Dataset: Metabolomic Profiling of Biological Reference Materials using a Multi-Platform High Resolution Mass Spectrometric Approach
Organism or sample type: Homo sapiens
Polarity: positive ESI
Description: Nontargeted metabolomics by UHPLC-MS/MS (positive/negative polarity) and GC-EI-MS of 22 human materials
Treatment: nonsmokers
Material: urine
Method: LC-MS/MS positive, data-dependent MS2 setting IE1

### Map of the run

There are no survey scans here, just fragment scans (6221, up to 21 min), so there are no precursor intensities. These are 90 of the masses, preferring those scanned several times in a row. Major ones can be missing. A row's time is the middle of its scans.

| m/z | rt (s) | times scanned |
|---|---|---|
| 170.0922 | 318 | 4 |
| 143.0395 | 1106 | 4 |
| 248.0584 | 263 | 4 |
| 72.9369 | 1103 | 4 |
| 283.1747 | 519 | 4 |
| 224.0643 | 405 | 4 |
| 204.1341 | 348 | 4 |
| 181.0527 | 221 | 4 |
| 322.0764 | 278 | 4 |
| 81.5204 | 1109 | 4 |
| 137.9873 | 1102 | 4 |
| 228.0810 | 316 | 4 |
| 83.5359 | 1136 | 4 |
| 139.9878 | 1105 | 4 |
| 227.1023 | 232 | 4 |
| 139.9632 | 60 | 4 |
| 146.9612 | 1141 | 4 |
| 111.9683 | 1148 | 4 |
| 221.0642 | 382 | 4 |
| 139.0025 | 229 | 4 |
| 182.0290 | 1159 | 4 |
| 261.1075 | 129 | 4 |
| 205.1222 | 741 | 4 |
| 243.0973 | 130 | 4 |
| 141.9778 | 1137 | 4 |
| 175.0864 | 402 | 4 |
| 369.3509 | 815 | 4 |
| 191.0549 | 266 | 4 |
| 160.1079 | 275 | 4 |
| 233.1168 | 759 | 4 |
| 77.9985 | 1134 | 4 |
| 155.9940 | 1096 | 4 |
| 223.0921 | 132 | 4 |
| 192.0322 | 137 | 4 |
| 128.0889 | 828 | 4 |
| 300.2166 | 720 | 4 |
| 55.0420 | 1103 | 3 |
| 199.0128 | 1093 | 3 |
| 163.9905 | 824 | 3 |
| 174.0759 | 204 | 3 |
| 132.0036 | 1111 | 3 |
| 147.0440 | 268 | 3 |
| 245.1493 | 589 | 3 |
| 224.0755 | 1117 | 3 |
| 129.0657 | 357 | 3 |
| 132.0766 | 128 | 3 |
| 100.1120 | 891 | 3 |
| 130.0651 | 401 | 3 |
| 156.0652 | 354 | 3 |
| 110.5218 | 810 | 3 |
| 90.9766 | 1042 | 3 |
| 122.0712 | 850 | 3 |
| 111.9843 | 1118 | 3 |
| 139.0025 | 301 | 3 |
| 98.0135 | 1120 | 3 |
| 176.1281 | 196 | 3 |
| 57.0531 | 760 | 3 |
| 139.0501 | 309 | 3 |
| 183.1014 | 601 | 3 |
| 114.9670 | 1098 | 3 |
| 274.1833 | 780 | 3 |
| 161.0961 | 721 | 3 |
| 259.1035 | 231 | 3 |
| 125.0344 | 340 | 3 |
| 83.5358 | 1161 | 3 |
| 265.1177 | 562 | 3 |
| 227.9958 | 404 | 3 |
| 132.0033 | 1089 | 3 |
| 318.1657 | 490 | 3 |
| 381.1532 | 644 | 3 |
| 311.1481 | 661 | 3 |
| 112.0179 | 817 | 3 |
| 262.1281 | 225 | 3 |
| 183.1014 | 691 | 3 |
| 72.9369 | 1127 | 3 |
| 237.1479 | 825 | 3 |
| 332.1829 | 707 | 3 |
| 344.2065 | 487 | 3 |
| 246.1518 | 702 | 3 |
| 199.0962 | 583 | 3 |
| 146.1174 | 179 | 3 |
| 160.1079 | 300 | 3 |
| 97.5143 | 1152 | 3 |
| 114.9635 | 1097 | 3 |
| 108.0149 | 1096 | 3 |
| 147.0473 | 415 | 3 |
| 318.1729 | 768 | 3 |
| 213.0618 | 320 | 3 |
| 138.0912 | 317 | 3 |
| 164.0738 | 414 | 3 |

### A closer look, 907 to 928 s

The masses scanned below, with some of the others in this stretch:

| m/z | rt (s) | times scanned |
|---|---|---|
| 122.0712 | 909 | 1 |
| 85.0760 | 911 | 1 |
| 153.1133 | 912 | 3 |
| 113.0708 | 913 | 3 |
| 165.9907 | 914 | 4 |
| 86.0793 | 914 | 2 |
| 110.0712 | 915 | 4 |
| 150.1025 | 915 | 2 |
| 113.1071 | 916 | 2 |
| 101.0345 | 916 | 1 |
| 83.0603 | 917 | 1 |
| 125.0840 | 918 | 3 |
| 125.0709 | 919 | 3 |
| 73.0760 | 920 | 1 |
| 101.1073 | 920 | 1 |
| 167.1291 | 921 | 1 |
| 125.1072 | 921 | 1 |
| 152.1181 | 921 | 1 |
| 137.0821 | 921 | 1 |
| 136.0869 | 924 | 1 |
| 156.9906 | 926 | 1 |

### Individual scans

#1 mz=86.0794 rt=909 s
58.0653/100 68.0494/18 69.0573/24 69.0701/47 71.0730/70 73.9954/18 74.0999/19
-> Best ion formula, uncertain: C4H9N2+. The selected precursor is its M+1 isotope peak.

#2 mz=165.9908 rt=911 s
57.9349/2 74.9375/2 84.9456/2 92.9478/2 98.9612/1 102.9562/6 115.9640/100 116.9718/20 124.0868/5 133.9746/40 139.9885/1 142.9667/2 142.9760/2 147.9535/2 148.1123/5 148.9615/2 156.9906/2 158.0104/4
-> Reads as inorganic or metal-containing ion. Estimated probability 0.80.

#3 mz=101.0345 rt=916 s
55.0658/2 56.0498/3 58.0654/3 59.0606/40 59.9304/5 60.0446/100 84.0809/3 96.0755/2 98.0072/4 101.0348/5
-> Best ion formula, uncertain: C3H5N2O2+. Much of the strong signal is not assigned to this ion.

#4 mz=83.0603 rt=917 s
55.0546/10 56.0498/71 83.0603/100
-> Likely formula C4H6N2 ([M+H]+, ion C4H7N2+). Estimated probability 0.90. Class: Azoles. This scan alone may not settle the call.
Structure candidates for C4H6N2 [M+H]+, most likely first:
Fomepizole, Cc1cn[nH]c1 (47%)
4-methylimidazole, Cc1cnc[nH]1 (5%)
N-methylpyrazole, Cn1cccn1 (3%)
not listed (45%)
Peaks:
m/z 56.0498 C3H6N+
m/z 83.0603 C4H7N2+ (precursor)

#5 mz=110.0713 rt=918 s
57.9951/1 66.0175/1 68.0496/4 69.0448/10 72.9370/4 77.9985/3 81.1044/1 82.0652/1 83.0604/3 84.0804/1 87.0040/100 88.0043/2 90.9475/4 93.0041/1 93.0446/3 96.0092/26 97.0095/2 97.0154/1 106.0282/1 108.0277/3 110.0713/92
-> Likely formula C5H7N3 ([M+H]+, ion C5H8N3+). Much of the strong signal is not assigned to this ion.

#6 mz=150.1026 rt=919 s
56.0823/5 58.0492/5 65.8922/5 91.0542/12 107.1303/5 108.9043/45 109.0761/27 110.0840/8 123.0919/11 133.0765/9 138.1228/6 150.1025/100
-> Best ion formula, uncertain: C8H12N3+.

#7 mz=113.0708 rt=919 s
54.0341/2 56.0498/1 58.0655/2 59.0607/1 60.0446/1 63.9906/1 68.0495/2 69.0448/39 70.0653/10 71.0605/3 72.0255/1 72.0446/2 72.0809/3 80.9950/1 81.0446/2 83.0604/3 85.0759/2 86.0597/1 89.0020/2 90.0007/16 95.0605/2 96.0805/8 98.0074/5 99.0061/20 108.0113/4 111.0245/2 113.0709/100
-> Likely formula C5H8N2O ([M+H]+, ion C5H9N2O+).

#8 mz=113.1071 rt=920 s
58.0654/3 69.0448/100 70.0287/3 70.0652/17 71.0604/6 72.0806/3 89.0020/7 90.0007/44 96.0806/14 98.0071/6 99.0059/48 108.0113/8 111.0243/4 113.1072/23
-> Likely formula C6H12N2 ([M+H]+, ion C6H13N2+). Estimated probability 0.89.
Peaks:
m/z 69.0448 C3H5N2+
m/z 70.0652 C4H8N+
m/z 71.0604 C3H7N2+
m/z 96.0806 C6H10N+
m/z 113.1072 C6H13N2+ (precursor)

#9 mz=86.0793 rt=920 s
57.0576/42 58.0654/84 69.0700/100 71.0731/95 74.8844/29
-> Ion formula C4H9N2+; adduct and structure open. The selected precursor is its M+1 isotope peak.

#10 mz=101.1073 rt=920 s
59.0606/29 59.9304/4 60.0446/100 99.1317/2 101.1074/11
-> Best ion formula, uncertain: C5H13N2+. Much of the strong signal is not assigned to this ion.

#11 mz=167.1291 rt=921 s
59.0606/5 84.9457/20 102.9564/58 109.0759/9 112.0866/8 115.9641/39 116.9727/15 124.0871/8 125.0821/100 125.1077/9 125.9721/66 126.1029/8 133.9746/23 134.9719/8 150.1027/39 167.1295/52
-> Ion formula C8H15N4+; adduct and structure open.

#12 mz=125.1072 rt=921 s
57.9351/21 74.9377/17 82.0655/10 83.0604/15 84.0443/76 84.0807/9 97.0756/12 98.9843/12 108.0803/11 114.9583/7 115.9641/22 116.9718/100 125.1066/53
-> Best ion formula, uncertain: C7H13N2+.

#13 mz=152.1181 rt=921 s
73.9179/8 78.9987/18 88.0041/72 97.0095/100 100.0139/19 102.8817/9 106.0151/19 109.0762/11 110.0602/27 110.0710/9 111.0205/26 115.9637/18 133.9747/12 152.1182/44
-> Ion formula C8H14N3+; adduct and structure open. Another ion of the same compound would help confirm this. Much of the strong signal is not assigned to this ion.

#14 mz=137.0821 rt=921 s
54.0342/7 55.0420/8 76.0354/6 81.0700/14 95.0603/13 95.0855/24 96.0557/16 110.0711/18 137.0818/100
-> Ion formula C6H9N4+; adduct and structure open. Estimated probability 1.00.
Peaks:
m/z 54.0342 C3H4N+
m/z 95.0603 C5H7N2+
m/z 96.0557 C4H6N3+
m/z 110.0711 C5H8N3+
m/z 137.0818 C6H9N4+ (precursor)

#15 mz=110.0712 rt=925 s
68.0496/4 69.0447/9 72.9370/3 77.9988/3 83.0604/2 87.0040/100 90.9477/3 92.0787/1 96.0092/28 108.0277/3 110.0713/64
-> Best ion formula, uncertain: C5H8N3+. This scan alone may not settle the call. Much of the strong signal is not assigned to this ion.

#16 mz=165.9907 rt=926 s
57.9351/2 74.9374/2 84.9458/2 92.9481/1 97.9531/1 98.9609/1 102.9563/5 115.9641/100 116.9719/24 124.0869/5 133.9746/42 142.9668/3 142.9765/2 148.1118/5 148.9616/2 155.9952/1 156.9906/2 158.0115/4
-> Reads as inorganic or metal-containing ion. Estimated probability 0.80.

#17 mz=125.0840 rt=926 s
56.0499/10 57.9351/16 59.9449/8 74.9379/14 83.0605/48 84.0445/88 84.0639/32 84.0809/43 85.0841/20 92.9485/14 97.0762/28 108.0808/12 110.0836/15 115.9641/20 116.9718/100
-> Fragments with one fitting formula: 108.0808 C7H10N+, 97.0762 C5H9N2+, 84.0809 C5H10N+, 84.0445 C4H6NO+, 83.0605 C4H7N2+, 56.0499 C3H6N+. No confident formula. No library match.

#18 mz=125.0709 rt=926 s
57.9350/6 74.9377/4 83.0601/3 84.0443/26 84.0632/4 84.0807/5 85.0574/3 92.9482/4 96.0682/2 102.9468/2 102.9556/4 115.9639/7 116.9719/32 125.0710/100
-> Best ion formula, uncertain: C6H9N2O+.

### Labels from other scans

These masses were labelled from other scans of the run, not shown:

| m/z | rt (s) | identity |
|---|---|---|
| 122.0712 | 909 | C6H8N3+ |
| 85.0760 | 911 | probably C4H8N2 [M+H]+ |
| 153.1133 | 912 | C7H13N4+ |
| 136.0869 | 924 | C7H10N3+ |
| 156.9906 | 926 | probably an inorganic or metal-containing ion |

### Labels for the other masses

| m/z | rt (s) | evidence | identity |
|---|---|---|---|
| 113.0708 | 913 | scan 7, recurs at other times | probably C5H8N2O [M+H]+ (perhaps background, or a peak's tail) |
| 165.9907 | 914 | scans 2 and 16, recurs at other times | probably an inorganic or metal-containing ion (perhaps background, or a peak's tail) |
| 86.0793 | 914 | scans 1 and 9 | perhaps an isotope peak of C4H9N2+ |
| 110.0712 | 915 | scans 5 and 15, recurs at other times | probably C5H7N3 [M+H]+ (the spectrum may be mixed) (perhaps background, or a peak's tail) |
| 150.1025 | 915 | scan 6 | tentatively C8H12N3+ |
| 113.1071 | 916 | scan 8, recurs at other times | probably C6H12N2 [M+H]+ (perhaps background, or a peak's tail) |
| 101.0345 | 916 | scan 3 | tentatively C3H5N2O2+ (the spectrum may be mixed) |
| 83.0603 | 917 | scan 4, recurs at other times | probably C4H6N2 [M+H]+ (perhaps background, or a peak's tail) |
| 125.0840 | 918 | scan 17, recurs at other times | unassigned (perhaps background, or a peak's tail) |
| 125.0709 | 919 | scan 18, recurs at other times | tentatively C6H9N2O+ (perhaps background, or a peak's tail) |
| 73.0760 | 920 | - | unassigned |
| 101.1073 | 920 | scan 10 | tentatively C5H13N2+ (the spectrum may be mixed) |
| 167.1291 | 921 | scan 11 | probably C8H15N4+ |
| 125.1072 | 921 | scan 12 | tentatively C7H13N2+ |
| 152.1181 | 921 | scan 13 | probably C8H14N3+ (the spectrum may be mixed) |
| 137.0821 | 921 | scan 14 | C6H9N4+ |